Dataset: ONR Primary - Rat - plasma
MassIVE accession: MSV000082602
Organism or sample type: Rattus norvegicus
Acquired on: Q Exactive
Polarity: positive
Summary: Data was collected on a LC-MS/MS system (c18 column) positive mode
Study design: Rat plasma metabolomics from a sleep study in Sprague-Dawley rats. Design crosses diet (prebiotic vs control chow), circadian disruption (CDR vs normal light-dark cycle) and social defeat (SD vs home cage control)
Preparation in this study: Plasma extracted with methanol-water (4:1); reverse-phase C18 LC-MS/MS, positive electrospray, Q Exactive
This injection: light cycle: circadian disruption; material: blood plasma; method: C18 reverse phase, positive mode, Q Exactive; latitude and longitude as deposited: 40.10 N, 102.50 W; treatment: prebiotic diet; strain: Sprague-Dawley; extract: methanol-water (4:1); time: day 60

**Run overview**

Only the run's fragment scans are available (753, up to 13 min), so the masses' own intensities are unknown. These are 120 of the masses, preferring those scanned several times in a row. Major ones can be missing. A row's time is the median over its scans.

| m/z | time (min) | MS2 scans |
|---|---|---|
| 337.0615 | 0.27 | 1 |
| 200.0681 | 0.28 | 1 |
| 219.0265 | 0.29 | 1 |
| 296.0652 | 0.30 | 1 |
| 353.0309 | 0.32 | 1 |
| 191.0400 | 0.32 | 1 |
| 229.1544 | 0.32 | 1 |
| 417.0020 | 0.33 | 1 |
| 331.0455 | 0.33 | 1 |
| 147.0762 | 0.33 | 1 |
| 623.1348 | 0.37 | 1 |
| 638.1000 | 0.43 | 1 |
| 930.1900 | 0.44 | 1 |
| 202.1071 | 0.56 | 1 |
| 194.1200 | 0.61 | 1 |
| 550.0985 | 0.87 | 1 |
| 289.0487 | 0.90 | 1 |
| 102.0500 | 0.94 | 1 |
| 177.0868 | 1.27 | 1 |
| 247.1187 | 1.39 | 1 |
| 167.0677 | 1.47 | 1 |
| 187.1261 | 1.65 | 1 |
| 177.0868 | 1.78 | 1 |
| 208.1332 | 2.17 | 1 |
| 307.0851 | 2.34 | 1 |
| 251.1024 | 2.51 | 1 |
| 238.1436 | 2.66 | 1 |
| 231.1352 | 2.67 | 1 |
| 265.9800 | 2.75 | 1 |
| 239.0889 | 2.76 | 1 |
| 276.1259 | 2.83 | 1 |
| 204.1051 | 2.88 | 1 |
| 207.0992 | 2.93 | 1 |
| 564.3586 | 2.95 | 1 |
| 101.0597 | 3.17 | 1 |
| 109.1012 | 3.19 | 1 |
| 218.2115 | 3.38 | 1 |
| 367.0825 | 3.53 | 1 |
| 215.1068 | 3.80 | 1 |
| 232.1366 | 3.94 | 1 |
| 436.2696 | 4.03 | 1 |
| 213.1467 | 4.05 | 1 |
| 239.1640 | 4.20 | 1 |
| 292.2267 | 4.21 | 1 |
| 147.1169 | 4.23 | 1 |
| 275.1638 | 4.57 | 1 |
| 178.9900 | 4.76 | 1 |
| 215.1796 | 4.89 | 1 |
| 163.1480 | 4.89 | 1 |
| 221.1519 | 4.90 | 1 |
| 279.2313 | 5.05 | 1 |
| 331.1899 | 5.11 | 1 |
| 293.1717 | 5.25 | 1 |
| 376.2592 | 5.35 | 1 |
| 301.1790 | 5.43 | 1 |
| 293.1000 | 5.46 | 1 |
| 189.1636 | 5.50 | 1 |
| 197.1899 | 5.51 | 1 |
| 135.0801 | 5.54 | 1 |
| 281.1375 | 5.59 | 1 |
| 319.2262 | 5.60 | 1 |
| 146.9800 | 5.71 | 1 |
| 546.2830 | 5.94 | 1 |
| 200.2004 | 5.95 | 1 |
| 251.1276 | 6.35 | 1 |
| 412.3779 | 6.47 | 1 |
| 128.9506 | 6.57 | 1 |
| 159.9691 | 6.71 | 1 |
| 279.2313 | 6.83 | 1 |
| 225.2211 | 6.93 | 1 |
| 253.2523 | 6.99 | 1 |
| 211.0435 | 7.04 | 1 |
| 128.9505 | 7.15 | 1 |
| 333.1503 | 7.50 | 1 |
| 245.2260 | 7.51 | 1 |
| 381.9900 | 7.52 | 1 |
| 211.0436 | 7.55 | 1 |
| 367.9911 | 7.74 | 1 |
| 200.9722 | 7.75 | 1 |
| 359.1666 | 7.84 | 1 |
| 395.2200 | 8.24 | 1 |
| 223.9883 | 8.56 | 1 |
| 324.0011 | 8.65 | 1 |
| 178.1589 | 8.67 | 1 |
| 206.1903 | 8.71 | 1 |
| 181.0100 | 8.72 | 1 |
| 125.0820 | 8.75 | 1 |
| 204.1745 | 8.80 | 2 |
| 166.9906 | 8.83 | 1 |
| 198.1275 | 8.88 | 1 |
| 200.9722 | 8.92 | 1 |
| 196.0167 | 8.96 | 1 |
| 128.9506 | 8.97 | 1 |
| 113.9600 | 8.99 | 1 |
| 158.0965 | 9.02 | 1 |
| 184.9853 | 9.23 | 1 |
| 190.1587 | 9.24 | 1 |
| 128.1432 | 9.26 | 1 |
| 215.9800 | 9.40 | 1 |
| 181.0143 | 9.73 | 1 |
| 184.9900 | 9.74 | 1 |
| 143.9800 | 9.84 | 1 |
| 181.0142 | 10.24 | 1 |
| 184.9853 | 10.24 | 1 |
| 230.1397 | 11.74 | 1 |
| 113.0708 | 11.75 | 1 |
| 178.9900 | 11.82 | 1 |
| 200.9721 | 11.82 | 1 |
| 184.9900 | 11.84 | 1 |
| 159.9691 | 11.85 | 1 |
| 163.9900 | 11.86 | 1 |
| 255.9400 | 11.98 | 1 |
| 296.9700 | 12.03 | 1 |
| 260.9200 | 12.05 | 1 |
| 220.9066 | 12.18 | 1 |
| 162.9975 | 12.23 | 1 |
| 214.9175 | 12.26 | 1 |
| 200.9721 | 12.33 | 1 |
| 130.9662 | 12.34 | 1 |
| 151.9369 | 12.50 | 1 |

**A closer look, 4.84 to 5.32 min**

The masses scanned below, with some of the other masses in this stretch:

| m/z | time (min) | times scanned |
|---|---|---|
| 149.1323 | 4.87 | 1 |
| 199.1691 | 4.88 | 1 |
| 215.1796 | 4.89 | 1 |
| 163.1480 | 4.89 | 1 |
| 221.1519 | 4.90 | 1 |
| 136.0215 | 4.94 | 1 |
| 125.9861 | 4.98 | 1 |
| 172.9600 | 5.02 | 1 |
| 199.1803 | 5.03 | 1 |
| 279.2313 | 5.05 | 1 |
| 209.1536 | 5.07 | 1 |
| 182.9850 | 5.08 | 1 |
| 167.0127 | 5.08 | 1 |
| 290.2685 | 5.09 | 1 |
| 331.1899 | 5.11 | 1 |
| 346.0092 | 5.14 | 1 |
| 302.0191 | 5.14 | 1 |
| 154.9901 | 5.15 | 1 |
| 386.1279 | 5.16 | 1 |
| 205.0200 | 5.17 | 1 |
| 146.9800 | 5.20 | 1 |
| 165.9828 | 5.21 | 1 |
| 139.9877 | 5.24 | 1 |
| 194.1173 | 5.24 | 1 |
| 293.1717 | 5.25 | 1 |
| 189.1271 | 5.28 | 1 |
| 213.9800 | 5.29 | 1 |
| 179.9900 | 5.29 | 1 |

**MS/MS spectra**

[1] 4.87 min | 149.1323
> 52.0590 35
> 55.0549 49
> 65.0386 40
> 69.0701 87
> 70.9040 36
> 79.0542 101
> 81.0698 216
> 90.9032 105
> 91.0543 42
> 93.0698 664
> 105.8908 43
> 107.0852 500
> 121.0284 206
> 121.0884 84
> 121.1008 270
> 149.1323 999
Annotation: The ion is C11H17+.
Peak assignments:
- 55.0549 = C4H7+ (C7H10 lost)
- 65.0386 = C5H5+ (C6H12 lost)
- 69.0701 = C5H9+ (C6H8 lost)
- 79.0542 = C6H7+ (C5H10 lost)
- 81.0698 = C6H9+ (C5H8 lost)
- 91.0543 = C7H7+ (C4H10 lost)
- 93.0698 = C7H9+ (C4H8 lost)
- 107.0852 = C8H11+ (C3H6 lost)
- 121.1008 = C9H13+ (C2H4 lost)
- 149.1323 = C11H17+ (precursor)

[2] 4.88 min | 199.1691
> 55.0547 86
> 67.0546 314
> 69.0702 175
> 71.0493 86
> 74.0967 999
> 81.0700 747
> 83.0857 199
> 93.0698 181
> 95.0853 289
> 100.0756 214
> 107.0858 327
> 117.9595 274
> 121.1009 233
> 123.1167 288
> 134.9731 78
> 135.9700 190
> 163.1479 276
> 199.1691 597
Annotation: C12H23O2+; most likely C12H22O2 as [M+H]+. No structure assigned.
Peak assignments:
- 55.0547 = C4H7+
- 67.0546 = C5H7+
- 69.0702 = C5H9+
- 71.0493 = C4H7O+
- 81.0700 = C6H9+
- 83.0857 = C6H11+
- 93.0698 = C7H9+
- 95.0853 = C7H11+
- 107.0858 = C8H11+
- 121.1009 = C9H13+
- 123.1167 = C9H15+ (C3H8O2 lost)
- 163.1479 = C12H19+ (2 H2O lost)
- 199.1691 = C12H23O2+ (precursor)

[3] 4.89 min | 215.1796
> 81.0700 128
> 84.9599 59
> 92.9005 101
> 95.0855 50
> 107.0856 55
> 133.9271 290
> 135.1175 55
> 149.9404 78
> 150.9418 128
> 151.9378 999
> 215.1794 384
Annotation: By mass alone: 107.0856 C8H11+, 95.0855 C7H11+, 81.0700 C6H9+. No formula scored well. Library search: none.

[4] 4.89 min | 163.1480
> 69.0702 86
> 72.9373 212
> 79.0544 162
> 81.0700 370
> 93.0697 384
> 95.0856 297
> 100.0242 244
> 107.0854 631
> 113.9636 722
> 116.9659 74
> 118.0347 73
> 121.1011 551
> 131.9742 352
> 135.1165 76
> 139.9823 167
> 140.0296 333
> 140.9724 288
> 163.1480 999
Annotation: Appears at about the same time as scan 2, and the two masses fit one molecule, C12H22O2, as [M+H]+ there and [M+H-2H2O]+ here. So this ion is probably C12H19+.
Peak assignments:
- 69.0702 = C5H9+ (C7H10 lost)
- 79.0544 = C6H7+ (C6H12 lost)
- 81.0700 = C6H9+ (C6H10 lost)
- 93.0697 = C7H9+ (C5H10 lost)
- 95.0856 = C7H11+ (C5H8 lost)
- 107.0854 = C8H11+ (C4H8 lost)
- 121.1011 = C9H13+ (C3H6 lost)
- 135.1165 = C10H15+ (C2H4 lost)
- 163.1480 = C12H19+ (precursor)

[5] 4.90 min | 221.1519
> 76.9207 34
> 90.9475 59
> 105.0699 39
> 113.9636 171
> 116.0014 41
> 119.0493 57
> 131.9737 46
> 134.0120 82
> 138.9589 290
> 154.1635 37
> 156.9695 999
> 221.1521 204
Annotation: Appears at about the same time as scan 2, and the two masses fit one molecule, C12H22O2, as [M+H]+ there and [M+Na]+ here. So this ion is probably C12H22NaO2+.

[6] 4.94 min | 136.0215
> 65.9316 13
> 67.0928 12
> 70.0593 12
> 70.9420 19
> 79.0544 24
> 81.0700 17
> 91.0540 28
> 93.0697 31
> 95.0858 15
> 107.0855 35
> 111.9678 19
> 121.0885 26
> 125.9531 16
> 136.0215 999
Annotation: Ion formula probably C7H6NS+.

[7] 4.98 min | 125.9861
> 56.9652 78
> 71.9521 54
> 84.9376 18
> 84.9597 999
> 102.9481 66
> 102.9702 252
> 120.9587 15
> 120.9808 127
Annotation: Reads as calcium adduct ion (CaC3H4NO2+).

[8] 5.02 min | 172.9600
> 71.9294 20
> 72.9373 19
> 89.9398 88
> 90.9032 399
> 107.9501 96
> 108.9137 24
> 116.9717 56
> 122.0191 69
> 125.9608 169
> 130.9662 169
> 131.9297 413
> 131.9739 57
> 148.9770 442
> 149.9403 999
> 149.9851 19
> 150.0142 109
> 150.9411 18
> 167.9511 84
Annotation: Reads as inorganic or metal-containing ion.

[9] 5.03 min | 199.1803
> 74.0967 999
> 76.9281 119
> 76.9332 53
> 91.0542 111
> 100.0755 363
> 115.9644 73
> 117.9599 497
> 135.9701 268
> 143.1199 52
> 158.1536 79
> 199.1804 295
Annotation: C11H23N2O+; most likely C11H22N2O as [M+H]+. No structure assigned. Class: Organic carbonic acids and derivatives.
Ranked candidates for C11H22N2O [M+H]+:
- 3-cyclohexyl-1,1-diethylurea, CCN(CC)C(=O)NC1CCCCC1: 0.30
- none of these: 0.70
Peak assignments:
- 74.0967 = C4H12N+
- 91.0542 = C7H7+
- 100.0755 = C5H10NO+ (C6H13N lost)
- 158.1536 = C9H20NO+ (C2H3N lost)
- 199.1804 = C11H23N2O+ (precursor)

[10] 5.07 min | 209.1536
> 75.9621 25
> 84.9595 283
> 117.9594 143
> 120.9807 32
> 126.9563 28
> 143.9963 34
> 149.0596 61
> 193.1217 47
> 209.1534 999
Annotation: Ion formula probably C13H21O2+. A better scan would help confirm this.

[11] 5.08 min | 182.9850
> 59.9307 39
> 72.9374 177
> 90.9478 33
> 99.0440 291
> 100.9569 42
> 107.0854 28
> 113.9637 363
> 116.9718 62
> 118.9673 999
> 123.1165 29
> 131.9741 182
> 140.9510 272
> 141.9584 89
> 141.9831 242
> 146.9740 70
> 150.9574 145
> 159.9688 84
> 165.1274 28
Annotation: Reads as inorganic or metal-containing ion.

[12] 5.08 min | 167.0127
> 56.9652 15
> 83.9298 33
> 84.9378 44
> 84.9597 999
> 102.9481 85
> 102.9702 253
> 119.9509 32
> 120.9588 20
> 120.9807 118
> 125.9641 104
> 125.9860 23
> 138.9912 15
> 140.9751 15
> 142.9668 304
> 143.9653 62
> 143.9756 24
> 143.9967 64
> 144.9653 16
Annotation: Reads as inorganic or metal-containing ion.

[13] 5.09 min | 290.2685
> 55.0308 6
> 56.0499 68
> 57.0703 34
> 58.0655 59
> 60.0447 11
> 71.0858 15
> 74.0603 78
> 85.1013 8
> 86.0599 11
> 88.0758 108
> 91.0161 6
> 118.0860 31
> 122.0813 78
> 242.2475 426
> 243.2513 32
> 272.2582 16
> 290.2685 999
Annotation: The ion is C16H36NO3+. Class: Organonitrogen compounds.
Peak assignments:
- 56.0499 = C3H6N+
- 57.0703 = C4H9+
- 58.0655 = C3H8N+
- 74.0603 = C3H8NO+
- 88.0758 = C4H10NO+
- 118.0860 = C5H12NO2+
- 122.0813 = C4H12NO3+
- 242.2475 = C15H32NO+ (CH4O2 lost)
- 290.2685 = C16H36NO3+ (precursor)

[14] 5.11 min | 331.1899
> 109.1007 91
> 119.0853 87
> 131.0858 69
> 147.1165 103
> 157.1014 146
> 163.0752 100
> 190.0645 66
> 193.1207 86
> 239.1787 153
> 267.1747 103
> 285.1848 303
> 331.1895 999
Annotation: The ion is C20H27O4+.
Ranked candidates for C20H26O4 [M+H]+:
- C=C1CCC2C(C)(C(=O)O)CCCC2(C)C1C=C1OC(=O)C=C1C: 0.15
- none of these: 0.85
Peak assignments:
- 109.1007 = C8H13+
- 119.0853 = C9H11+
- 131.0858 = C10H11+
- 147.1165 = C11H15+
- 157.1014 = C12H13+
- 163.0752 = C10H11O2+
- 239.1787 = C18H23+ (C2H4O4 lost)
- 267.1747 = C19H23O+ (CH2O2 + H2O lost)
- 285.1848 = C19H25O2+ (CH2O2 lost)
- 331.1895 = C20H27O4+ (precursor)

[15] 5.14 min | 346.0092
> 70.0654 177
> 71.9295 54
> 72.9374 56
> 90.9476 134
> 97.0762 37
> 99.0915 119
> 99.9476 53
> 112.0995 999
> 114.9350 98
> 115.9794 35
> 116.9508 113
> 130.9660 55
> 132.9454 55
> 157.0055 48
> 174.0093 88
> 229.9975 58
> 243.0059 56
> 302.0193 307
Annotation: Reads as iron adduct ion (FeC10H14N2O8+).

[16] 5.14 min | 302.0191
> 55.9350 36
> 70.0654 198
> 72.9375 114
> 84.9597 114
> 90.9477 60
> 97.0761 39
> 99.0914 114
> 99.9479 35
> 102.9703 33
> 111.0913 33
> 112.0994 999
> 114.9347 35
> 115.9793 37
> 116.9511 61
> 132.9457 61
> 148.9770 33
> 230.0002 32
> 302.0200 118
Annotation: By mass alone: 99.0914 C5H11N2+, 70.0654 C4H8N+. No formula scored well. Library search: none.

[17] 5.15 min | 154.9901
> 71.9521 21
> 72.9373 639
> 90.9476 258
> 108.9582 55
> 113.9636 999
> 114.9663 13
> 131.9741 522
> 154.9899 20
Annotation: Reads as inorganic or metal-containing ion.

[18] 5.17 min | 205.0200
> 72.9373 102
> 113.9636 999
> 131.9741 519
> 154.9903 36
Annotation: Reads as inorganic or metal-containing ion.

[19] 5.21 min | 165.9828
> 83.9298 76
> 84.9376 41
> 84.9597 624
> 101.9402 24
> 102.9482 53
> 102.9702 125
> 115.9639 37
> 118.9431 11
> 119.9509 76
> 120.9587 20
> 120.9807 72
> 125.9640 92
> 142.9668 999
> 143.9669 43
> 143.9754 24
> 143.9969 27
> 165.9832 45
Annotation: Reads as inorganic or metal-containing ion.

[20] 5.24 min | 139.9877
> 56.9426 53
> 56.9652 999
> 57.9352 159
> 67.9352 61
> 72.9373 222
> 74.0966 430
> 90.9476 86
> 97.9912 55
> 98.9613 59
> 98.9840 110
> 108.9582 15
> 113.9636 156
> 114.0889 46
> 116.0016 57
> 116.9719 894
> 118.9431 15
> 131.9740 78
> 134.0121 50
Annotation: Reads as inorganic or metal-containing ion.

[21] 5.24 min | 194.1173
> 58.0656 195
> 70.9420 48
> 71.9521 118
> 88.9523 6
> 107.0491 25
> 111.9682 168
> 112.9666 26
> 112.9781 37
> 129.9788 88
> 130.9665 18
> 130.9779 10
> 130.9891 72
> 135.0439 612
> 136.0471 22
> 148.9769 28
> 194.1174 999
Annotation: C11H16NO2+; most likely C11H16NO2 as [M]+. No structure assigned.
Ranked candidates for C11H16NO2 [M]+:
- (4-carboxyphenyl)methyl-trimethylazanium, C[N+](C)(C)Cc1ccc(C(=O)O)cc1: 0.48
- (3-carboxyphenyl)methyl-trimethylazanium, C[N+](C)(C)Cc1cccc(C(=O)O)c1: 0.03
- none of these: 0.49
Peak assignments:
- 58.0656 = C3H8N+
- 107.0491 = C7H7O+ (C4H9NO lost)
- 135.0439 = C8H7O2+ (C3H9N lost)
- 194.1174 = C11H16NO2+ (precursor)

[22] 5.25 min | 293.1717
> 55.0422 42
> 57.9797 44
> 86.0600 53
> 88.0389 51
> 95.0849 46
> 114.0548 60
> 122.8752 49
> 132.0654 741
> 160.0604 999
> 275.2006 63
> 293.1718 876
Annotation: By mass alone: 160.0604 C6H10NO4+, 132.0654 C5H10NO3+, 114.0548 C5H8NO2+, 88.0389 C3H6NO2+, 86.0600 C4H8NO+. No formula scored well. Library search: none.

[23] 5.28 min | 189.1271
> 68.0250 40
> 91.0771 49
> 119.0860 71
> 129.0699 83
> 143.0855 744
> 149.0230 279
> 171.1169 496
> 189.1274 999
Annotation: The ion is C13H17O+.
Peak assignments:
- 119.0860 = C9H11+ (C4H6O lost)
- 129.0699 = C10H9+ (C3H8O lost)
- 143.0855 = C11H11+ (C2H6O lost)
- 171.1169 = C13H15+ (H2O lost)
- 189.1274 = C13H17O+ (precursor)

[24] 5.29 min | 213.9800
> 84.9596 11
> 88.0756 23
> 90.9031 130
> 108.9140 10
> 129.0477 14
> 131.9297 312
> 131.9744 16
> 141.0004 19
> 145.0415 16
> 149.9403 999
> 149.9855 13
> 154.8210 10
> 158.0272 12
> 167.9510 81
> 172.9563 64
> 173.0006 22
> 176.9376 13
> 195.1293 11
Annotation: Reads as inorganic or metal-containing ion.

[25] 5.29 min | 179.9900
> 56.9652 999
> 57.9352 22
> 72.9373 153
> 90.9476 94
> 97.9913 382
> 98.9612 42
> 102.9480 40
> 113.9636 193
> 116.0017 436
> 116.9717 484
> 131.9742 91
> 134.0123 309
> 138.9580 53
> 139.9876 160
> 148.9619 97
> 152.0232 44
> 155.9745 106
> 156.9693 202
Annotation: Reads as inorganic or metal-containing ion.

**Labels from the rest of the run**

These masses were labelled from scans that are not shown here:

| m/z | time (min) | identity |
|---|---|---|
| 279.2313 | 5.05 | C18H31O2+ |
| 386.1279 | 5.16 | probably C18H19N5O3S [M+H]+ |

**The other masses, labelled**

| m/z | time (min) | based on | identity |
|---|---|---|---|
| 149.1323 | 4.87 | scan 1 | C11H17+ |
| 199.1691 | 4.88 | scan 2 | probably C12H22O2 [M+H]+ |
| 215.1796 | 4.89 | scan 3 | no label |
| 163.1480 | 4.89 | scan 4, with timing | probably [M+H-2H2O]+ of the molecule that gives 199.1691 (C12H22O2) |
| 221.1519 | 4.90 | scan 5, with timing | probably [M+Na]+ of the molecule that gives 199.1691 (C12H22O2) |
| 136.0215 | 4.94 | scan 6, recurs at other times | tentatively C7H6NS+ (perhaps background, or a peak's tail) |
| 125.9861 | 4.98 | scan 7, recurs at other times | probably a calcium adduct ion (perhaps background, or a peak's tail) |
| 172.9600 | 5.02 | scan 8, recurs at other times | probably an inorganic or metal-containing ion (perhaps background, or a peak's tail) |
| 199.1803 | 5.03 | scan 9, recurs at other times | probably C11H22N2O [M+H]+ (perhaps background, or a peak's tail) |
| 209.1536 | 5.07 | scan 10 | tentatively C13H21O2+ |
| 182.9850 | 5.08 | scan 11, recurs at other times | probably an inorganic or metal-containing ion (perhaps background, or a peak's tail) |
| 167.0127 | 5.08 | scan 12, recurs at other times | probably an inorganic or metal-containing ion (perhaps background, or a peak's tail) |
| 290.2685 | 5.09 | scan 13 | C16H36NO3+ |
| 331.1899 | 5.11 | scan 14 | C20H27O4+ |
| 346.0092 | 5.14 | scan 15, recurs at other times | probably an iron adduct ion (perhaps background, or a peak's tail) |
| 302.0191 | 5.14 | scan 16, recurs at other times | no label (perhaps background, or a peak's tail) |
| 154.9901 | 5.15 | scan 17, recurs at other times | probably an inorganic or metal-containing ion (perhaps background, or a peak's tail) |
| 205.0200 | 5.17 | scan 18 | probably an inorganic or metal-containing ion |
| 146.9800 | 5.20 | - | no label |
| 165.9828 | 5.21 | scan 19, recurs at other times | probably an inorganic or metal-containing ion (perhaps background, or a peak's tail) |
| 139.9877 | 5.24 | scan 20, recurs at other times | probably an inorganic or metal-containing ion (perhaps background, or a peak's tail) |
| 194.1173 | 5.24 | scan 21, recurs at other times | probably C11H16NO2 [M]+ (perhaps background, or a peak's tail) |
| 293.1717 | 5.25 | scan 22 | no label |
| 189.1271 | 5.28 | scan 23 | C13H17O+ |
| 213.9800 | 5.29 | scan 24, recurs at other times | probably an inorganic or metal-containing ion (perhaps background, or a peak's tail) |
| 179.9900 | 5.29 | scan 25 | probably an inorganic or metal-containing ion |

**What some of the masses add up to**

- At 4.88 min, 3 masses probably come from one molecule, C12H22O2: 199.1691 [M+H]+, 221.1519 [M+Na]+ and 163.1480 [M+H-2H2O]+.